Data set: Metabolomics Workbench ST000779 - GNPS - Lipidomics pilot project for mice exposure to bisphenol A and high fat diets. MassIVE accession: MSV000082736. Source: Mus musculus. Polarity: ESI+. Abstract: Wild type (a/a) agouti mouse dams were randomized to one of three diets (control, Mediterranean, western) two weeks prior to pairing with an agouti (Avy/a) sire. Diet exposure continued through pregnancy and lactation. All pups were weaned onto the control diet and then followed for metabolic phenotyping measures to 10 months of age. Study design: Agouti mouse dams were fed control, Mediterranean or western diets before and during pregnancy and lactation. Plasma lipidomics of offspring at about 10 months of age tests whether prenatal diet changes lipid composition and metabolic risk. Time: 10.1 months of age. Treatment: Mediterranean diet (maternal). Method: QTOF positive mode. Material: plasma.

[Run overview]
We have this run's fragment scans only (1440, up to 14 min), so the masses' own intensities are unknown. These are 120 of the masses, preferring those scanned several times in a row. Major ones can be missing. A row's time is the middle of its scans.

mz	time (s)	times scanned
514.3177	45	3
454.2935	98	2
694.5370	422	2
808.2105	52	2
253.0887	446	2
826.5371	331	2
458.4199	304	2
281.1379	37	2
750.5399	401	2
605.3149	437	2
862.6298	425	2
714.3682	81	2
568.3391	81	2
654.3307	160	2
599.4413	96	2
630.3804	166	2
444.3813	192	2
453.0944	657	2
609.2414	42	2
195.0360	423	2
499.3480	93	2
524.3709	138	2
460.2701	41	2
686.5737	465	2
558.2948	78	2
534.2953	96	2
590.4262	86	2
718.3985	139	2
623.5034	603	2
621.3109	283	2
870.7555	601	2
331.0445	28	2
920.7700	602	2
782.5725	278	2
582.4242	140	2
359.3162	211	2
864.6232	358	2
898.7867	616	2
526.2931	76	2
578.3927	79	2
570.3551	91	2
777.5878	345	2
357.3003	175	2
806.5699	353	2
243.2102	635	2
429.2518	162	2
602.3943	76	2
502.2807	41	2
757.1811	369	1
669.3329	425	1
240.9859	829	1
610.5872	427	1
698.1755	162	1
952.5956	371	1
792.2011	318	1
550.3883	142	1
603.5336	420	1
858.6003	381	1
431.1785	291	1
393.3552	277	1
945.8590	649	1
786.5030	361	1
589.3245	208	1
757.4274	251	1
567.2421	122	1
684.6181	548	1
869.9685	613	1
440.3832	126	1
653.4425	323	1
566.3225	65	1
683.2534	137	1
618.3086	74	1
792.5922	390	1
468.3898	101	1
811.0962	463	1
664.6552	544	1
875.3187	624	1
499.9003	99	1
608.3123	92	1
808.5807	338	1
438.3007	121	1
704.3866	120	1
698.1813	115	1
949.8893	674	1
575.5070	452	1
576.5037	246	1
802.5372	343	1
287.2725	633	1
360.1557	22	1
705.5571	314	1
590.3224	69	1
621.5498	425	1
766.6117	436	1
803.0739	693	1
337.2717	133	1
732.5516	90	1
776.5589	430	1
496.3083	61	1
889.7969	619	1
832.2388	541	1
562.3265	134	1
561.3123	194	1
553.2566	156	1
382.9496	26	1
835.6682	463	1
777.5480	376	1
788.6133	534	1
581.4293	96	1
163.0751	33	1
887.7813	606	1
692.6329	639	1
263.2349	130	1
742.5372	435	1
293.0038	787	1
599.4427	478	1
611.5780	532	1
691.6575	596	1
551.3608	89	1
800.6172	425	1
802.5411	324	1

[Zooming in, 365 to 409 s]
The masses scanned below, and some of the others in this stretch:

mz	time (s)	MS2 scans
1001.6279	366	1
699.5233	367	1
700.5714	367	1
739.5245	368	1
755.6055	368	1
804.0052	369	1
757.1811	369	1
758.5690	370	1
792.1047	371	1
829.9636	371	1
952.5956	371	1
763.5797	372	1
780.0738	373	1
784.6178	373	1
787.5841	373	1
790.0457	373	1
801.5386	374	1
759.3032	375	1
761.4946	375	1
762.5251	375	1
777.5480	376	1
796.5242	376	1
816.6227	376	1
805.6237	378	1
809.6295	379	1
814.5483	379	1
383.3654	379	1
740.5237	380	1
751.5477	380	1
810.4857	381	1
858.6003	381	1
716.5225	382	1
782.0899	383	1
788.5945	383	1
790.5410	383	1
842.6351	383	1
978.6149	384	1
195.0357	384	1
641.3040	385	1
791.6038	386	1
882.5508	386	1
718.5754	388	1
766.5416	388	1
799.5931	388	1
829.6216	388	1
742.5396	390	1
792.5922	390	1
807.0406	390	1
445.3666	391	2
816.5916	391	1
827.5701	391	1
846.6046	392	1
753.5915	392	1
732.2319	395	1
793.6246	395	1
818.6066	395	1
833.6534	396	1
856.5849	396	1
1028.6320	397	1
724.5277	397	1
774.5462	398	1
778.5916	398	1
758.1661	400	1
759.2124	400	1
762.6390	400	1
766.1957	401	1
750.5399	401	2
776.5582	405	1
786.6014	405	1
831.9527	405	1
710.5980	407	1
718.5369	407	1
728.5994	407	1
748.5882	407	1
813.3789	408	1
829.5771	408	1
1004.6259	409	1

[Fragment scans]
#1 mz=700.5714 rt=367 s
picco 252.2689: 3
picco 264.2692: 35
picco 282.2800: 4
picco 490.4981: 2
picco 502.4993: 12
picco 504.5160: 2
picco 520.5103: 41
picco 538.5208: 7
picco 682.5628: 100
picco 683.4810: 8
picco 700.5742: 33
The fragments point to hexosylceramide: HexCer 18:1;O2/16:0, C40H77NO8, [M+H]+.
Peaks:
- 264.2692: C18H34N+
- 282.2800: C18H36NO+
- 502.4993: C34H64NO+ loss of C6H14O7
- 520.5103: C34H66NO2+ loss of C6H12O6
- 538.5208: C34H68NO3+ loss of C6H10O5
- 682.5628: C40H76NO7+ loss of H2O
- 700.5742: C40H78NO8+ precursor

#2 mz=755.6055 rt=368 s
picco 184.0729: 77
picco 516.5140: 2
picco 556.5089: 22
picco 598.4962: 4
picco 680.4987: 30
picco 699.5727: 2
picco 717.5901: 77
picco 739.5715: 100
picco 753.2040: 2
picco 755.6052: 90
[M+H]+ of SM 38:3;O2, C43H83N2O6P (rule-based lipid annotation). Sum composition; the individual chains are not resolved.
Peaks:
- 184.0729: C5H15NO4P+
- 556.5089: C37H66NO2+
- 717.5901: C40H82N2O6P+ loss of C3H2
- 739.5715: C42H80N2O6P+ loss of CH4
- 755.6052: C43H84N2O6P+ precursor

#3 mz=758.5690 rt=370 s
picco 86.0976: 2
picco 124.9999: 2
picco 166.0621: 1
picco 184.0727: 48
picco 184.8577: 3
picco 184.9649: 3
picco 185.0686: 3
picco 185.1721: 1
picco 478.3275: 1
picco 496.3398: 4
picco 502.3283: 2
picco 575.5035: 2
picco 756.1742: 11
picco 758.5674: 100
Fragments are those of a phosphatidylcholine. Mass fits PC 34:2, C42H80NO8P, as [M+H]+.
Peaks:
- 86.0976: C5H12N+
- 124.9999: C2H6O4P+
- 184.0727: C5H15NO4P+
- 496.3398: C24H51NO7P+
- 502.3283: C26H49NO6P+
- 758.5674: C42H81NO8P+ precursor

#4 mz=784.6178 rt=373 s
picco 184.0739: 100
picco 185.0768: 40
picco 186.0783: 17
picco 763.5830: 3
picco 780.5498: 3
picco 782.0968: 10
The ion is best explained as C45H87NO7P+.
Peaks:
- 184.0739: C5H15NO4P+

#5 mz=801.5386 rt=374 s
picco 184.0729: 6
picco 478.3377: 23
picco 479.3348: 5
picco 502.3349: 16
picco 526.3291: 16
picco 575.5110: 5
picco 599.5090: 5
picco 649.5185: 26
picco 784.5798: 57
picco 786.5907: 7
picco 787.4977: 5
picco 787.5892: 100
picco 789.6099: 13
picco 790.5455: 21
Ion formula probably C42H78N2O10P+. Much of the strong signal is not assigned to this ion.

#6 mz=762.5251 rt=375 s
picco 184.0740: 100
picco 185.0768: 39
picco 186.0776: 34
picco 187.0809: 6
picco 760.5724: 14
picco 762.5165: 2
C40H77NO10P+; most likely C40H76NO10P as [M+H]+. No structure assigned. Class: Glycerophospholipids.
Peaks:
- 184.0740: C5H15NO4P+
- 186.0776: C8H12NO4+

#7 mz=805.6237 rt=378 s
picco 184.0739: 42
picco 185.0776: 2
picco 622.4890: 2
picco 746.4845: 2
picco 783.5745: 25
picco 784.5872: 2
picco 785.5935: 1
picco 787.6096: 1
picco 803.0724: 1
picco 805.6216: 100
C47H86N2O6P+; most likely C47H85N2O6P as [M+H]+. No structure assigned. Class: Sphingolipids.
Peaks:
- 184.0739: C5H15NO4P+
- 805.6216: C47H86N2O6P+ precursor

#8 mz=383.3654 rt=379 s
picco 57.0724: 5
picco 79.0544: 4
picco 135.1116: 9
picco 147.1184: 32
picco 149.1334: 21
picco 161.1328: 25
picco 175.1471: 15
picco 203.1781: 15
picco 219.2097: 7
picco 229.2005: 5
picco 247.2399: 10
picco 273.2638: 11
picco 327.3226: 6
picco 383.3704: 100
Ion formula probably C28H47+. This scan alone may not settle the call.

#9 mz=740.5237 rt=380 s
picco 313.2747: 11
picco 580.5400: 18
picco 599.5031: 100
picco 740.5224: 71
Fragments are those of a phosphatidylethanolamine. Mass fits PE 36:4, C41H74NO8P, as [M+H]+.
Peaks:
- 313.2747: C19H37O3+
- 599.5031: C39H67O4+ loss of C2H8NO4P
- 740.5224: C41H75NO8P+ precursor

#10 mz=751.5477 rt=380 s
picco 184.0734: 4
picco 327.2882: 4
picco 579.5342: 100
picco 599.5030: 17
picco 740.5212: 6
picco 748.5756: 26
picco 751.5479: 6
C40H80O10P+; most likely C40H79O10P as [M+H]+. No structure assigned. Class: Glycerophospholipids.
Peaks:
- 579.5342: C37H71O4+ loss of C3H9O6P
- 599.5030: C39H67O4+
- 751.5479: C40H80O10P+ precursor

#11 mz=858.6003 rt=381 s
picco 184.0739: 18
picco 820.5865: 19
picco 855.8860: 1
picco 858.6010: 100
Ion formula probably C50H85NO8P+. Class: Glycerophospholipids.
Peaks:
- 184.0739: C5H15NO4P+
- 820.5865: C47H83NO8P+ loss of C3H2
- 858.6010: C50H85NO8P+ precursor

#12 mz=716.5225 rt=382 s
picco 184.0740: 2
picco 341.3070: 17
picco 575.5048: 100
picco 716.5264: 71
Ion formula C39H75NO8P+; adduct and structure open.
Peaks:
- 341.3070: C21H41O3+
- 575.5048: C37H67O4+ loss of C2H8NO4P
- 716.5264: C39H75NO8P+ precursor

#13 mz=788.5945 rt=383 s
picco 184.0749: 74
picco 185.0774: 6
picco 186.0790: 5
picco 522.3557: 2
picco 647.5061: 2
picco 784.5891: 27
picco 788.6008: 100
Ion formula probably C47H83NO6P+. Another ion of the same compound would help confirm this.

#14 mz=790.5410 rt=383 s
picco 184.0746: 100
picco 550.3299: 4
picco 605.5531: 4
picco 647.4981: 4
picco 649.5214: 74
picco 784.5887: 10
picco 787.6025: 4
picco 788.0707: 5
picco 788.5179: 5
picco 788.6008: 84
Ion formula probably C45H77NO8P+. Class: Glycerophospholipids.
Peaks:
- 184.0746: C5H15NO4P+
- 550.3299: C30H49NO6P+
- 605.5531: C39H73O4+ loss of C6H4NO4P
- 649.5214: C43H69O4+ loss of C2H8NO4P

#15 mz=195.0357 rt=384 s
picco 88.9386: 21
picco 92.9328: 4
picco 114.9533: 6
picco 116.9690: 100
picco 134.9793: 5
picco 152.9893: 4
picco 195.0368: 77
Reads as inorganic or metal-containing ion.

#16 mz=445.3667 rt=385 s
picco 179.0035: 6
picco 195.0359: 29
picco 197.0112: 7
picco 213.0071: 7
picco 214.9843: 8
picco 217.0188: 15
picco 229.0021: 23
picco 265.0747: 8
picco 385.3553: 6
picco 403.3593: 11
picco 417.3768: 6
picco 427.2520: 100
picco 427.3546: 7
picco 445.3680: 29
Ion formula probably C29H49O3+. The call may need more than this one scan. Much of the strong signal is not assigned to this ion.

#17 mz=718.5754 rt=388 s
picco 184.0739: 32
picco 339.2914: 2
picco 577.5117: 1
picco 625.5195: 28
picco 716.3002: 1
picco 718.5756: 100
[M+H]+ of PC O-32:1, C40H80NO7P (rule-based lipid annotation).
Peaks:
- 184.0739: C5H15NO4P+
- 339.2914: C21H39O3+
- 625.5195: C34H74O7P+ loss of C6H7N
- 718.5756: C40H81NO7P+ precursor

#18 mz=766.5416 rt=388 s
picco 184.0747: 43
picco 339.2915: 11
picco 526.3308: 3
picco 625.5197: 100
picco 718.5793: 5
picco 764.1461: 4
Ion formula C43H77NO8P+; adduct and structure open. Class: Glycerophospholipids.
Peaks:
- 184.0747: C5H15NO4P+
- 339.2915: C21H39O3+
- 625.5197: C41H69O4+ loss of C2H8NO4P

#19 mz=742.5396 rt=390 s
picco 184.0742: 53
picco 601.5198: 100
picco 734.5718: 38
Ion formula probably C41H77NO8P+. Class: Glycerophospholipids.
Peaks:
- 184.0742: C5H15NO4P+
- 601.5198: C39H69O4+ loss of C2H8NO4P

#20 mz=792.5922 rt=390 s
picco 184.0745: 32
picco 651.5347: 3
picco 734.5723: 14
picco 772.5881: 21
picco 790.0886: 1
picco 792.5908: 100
[M+H]+ of PC O-38:6, C46H82NO7P (rule-based lipid annotation).
Peaks:
- 184.0745: C5H15NO4P+
- 792.5908: C46H83NO7P+ precursor

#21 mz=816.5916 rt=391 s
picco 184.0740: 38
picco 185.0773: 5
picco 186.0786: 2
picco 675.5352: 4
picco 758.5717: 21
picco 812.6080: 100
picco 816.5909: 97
Ion formula probably C48H83NO7P+. The call may need more than this one scan.

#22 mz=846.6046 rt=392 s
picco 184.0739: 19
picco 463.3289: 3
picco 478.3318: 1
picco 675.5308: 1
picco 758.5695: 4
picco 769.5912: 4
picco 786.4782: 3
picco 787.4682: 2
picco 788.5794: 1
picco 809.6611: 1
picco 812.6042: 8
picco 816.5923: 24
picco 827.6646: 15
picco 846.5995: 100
Ion formula probably C49H85NO8P+.
Peaks:
- 184.0739: C5H15NO4P+
- 675.5308: C38H76O7P+ loss of C11H9NO
- 769.5912: C48H82O5P+ loss of CH3NO3
- 816.5923: C48H83NO7P+ loss of CH2O
- 846.5995: C49H85NO8P+ precursor

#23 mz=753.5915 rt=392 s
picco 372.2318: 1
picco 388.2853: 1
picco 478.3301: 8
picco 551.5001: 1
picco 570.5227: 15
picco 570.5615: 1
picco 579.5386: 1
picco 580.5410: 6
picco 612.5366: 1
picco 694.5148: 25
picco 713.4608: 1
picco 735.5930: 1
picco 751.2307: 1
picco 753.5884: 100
C41H83N2NaO6P+; most likely C41H83N2O6P as [M+Na]+. No structure assigned. Class: Sphingolipids.
Peaks:
- 694.5148: C38H74NNaO6P+ loss of C3H9N
- 753.5884: C41H83N2NaO6P+ precursor

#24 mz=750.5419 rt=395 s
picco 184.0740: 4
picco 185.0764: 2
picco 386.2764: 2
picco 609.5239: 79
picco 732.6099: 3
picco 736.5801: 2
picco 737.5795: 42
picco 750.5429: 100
Ion formula probably C43H77NO7P+.

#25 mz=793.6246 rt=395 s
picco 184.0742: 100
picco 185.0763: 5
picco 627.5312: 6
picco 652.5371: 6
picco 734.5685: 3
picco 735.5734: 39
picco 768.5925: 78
A weak lead: SM 41:5;O2, C46H85N2O6P, [M+H]+.
Peaks:
- 184.0742: C5H15NO4P+
- 735.5734: C44H80O6P+ loss of C2H6N2

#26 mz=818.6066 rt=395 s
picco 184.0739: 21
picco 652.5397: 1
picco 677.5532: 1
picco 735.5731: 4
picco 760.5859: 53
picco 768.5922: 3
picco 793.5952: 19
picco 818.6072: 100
Ion formula probably C48H85NO7P+.

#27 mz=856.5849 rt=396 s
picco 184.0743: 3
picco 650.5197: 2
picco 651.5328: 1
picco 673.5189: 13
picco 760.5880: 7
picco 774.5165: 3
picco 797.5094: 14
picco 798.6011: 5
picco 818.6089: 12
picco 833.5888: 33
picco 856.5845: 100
Ion formula probably C48H84NNaO8P+.

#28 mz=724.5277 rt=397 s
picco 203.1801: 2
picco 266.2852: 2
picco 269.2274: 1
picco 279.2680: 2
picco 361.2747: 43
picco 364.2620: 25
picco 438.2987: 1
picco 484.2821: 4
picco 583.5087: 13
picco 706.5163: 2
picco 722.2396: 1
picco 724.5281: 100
A weak lead: PE O-36:5, C41H74NO7P, [M+H]+.
Peaks:
- 203.1801: C15H23+
- 266.2852: C18H36N+
- 279.2680: C19H35O+
- 361.2747: C23H37O3+
- 484.2821: C25H43NO6P+
- 583.5087: C39H67O3+ loss of C2H8NO4P
- 706.5163: C41H73NO6P+ loss of H2O
- 724.5281: C41H75NO7P+ precursor

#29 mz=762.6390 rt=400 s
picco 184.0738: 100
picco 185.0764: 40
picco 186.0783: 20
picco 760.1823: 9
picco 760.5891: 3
Lipid: PC O-35:0 (C43H88NO7P, [M+H]+). Only the total of carbons and double bonds is known.
Peaks:
- 184.0738: C5H15NO4P+

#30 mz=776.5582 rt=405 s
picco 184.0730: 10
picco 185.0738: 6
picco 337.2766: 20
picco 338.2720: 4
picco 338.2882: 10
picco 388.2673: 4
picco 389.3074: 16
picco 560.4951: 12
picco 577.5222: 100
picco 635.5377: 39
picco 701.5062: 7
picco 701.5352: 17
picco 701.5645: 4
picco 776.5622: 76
Ion formula probably C45H79NO7P+.
Peaks:
- 184.0730: C5H15NO4P+
- 338.2720: C20H36NO3+
- 389.3074: C25H41O3+
- 577.5222: C37H69O4+ loss of C8H10NO3P
- 776.5622: C45H79NO7P+ precursor

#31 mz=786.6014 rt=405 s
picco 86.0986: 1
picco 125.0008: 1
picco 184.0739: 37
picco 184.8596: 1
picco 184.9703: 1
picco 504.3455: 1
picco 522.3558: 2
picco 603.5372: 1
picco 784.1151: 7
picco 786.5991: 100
PC 36:2, C44H84NO8P, [M+H]+; phosphatidylcholine by its class-specific fragments.
Peaks:
- 184.0739: C5H15NO4P+
- 522.3558: C26H53NO7P+
- 786.5991: C44H85NO8P+ precursor

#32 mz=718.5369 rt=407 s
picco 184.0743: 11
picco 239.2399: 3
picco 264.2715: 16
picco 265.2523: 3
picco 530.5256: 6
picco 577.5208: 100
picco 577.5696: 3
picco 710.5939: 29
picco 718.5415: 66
Ion formula C39H77NO8P+; adduct and structure open. Class: Glycerophospholipids.
Peaks:
- 184.0743: C5H15NO4P+
- 577.5208: C37H69O4+ loss of C2H8NO4P
- 718.5415: C39H77NO8P+ precursor

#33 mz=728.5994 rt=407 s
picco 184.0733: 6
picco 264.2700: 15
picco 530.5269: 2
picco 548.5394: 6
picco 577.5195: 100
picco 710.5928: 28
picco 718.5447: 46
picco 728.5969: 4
Ion formula probably C42H82NO8+.
Peaks:
- 264.2700: C18H34N+
- 548.5394: C36H70NO2+ loss of C6H12O6
- 577.5195: C37H69O4+ loss of C5H13NO4
- 710.5928: C42H80NO7+ loss of H2O
- 728.5969: C42H82NO8+ precursor

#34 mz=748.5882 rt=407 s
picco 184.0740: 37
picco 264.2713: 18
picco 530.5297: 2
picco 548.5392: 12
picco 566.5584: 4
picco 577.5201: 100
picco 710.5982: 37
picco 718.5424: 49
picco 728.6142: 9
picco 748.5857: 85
A weak lead: PC 33:0, C41H83NO8P, [M]+.
Peaks:
- 184.0740: C5H15NO4P+
- 548.5392: C36H70NO2+
- 577.5201: C37H69O4+
- 718.5424: C39H77NO8P+ loss of C2H6
- 748.5857: C41H83NO8P+ precursor

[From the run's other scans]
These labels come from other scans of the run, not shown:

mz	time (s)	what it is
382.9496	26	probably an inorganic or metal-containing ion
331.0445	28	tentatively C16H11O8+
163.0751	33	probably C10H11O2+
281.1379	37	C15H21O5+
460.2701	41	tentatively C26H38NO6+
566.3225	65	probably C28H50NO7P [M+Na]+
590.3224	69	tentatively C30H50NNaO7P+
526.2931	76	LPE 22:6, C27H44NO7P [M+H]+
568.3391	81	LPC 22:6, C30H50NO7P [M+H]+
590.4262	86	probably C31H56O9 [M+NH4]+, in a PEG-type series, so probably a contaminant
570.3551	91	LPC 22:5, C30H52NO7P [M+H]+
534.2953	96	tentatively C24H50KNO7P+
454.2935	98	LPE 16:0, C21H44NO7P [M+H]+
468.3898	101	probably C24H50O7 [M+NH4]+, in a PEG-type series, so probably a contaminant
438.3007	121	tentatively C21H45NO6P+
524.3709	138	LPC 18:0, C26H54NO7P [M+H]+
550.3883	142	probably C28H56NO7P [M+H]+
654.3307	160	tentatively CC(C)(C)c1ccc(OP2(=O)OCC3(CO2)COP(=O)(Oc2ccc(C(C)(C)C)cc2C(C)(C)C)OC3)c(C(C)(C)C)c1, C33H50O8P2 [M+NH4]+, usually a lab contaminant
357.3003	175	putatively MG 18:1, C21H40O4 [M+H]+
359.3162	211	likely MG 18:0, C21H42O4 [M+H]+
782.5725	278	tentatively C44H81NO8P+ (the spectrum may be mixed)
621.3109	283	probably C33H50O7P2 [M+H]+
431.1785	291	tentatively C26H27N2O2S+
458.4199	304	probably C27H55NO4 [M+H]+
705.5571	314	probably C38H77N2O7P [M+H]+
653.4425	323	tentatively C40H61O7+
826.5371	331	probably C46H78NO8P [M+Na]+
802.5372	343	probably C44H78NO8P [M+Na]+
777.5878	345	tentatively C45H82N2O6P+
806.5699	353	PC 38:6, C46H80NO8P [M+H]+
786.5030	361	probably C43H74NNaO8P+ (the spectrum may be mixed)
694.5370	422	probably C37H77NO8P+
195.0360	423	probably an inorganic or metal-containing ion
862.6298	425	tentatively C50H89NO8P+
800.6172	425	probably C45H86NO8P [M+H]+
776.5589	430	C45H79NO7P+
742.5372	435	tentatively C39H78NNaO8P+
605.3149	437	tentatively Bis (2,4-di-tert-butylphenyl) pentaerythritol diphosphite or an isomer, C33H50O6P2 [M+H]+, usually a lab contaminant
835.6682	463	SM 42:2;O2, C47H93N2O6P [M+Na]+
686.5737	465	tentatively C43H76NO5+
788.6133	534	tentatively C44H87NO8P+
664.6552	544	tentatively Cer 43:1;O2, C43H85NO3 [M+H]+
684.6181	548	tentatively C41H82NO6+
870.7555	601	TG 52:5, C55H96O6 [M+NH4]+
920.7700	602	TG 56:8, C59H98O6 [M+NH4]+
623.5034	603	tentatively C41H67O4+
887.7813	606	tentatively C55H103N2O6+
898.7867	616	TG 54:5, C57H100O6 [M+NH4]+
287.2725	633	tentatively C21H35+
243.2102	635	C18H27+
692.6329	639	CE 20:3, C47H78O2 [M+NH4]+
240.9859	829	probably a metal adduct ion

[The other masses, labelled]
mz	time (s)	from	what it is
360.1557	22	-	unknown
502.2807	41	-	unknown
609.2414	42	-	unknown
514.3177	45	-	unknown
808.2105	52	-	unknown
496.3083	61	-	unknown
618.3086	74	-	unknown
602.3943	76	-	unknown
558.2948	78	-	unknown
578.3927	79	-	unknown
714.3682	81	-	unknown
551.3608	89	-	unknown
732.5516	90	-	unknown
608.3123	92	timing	probably [M+K]+ of the molecule that gives 570.3551 (LPC 22:5)
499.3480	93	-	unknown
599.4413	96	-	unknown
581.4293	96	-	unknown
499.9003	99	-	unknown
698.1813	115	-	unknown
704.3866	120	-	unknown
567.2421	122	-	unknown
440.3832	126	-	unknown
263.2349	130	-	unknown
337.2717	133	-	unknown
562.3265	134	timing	probably [M+K]+ of the molecule that gives 524.3709 (LPC 18:0)
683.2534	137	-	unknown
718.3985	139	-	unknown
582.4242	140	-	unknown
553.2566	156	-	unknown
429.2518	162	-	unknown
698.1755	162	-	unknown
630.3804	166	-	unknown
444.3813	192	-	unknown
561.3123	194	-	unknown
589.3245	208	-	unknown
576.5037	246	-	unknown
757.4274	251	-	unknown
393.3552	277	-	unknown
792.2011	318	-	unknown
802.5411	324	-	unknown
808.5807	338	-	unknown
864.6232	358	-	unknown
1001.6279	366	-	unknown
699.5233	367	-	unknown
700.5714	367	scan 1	HexCer 18:1;O2/16:0, C40H77NO8 [M+H]+
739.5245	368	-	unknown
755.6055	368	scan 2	SM 38:3;O2, C43H83N2O6P [M+H]+
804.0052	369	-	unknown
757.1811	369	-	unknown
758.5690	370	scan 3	PC 34:2, C42H80NO8P [M+H]+
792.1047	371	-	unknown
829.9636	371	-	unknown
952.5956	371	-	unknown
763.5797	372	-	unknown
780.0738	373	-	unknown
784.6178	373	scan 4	C45H87NO7P+
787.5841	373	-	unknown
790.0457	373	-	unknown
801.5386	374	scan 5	tentatively C42H78N2O10P+ (the spectrum may be mixed)
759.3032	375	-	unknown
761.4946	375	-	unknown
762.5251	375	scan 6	probably C40H76NO10P [M+H]+
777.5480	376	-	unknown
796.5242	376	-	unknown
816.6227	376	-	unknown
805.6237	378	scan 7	probably C47H85N2O6P [M+H]+
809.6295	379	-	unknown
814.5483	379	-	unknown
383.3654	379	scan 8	tentatively C28H47+
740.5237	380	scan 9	PE 36:4, C41H74NO8P [M+H]+
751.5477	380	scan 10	probably C40H79O10P [M+H]+
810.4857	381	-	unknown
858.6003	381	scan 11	tentatively C50H85NO8P+
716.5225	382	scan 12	C39H75NO8P+
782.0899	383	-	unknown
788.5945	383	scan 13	tentatively C47H83NO6P+
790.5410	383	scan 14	tentatively C45H77NO8P+
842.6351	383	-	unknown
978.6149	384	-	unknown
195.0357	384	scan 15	probably an inorganic or metal-containing ion
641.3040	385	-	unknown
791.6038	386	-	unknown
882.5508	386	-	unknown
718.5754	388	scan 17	PC O-32:1, C40H80NO7P [M+H]+
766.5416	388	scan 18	C43H77NO8P+
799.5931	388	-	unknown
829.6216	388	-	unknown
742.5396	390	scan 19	tentatively C41H77NO8P+
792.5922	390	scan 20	PC O-38:6, C46H82NO7P [M+H]+
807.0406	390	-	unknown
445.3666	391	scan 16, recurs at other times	tentatively C29H49O3+ (the spectrum may be mixed) (perhaps background, or a peak's tail)
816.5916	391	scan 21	tentatively C48H83NO7P+
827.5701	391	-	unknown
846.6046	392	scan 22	tentatively C49H85NO8P+
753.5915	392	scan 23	probably C41H83N2O6P [M+Na]+
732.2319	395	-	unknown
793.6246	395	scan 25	tentatively SM 41:5;O2, C46H85N2O6P [M+H]+
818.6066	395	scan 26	tentatively C48H85NO7P+
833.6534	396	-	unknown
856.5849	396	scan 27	tentatively C48H84NNaO8P+
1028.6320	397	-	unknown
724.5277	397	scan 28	tentatively PE O-36:5, C41H74NO7P [M+H]+
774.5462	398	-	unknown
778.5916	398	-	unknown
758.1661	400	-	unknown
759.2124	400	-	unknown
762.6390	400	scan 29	PC O-35:0, C43H88NO7P [M+H]+
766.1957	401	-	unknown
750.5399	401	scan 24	tentatively C43H77NO7P+
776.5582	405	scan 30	tentatively C45H79NO7P+
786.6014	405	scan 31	PC 36:2, C44H84NO8P [M+H]+
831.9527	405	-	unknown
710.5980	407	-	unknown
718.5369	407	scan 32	C39H77NO8P+
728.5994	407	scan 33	tentatively C42H82NO8+
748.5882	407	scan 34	tentatively PC 33:0, C41H83NO8P [M]+
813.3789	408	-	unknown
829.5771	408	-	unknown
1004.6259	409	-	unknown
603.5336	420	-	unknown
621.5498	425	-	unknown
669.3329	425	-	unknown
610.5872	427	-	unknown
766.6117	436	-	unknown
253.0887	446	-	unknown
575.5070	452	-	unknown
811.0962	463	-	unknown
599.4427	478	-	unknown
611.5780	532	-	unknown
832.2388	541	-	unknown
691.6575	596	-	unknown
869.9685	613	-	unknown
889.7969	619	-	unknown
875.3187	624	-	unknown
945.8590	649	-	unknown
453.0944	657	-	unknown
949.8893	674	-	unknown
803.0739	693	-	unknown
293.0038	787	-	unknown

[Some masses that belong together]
- At 91 s, 2 masses probably come from one molecule, LPC 22:5 (C30H52NO7P): 570.3551 [M+H]+ and 608.3123 [M+K]+.
- At 138 s, 2 masses probably come from one molecule, LPC 18:0 (C26H54NO7P): 524.3709 [M+H]+ and 562.3265 [M+K]+.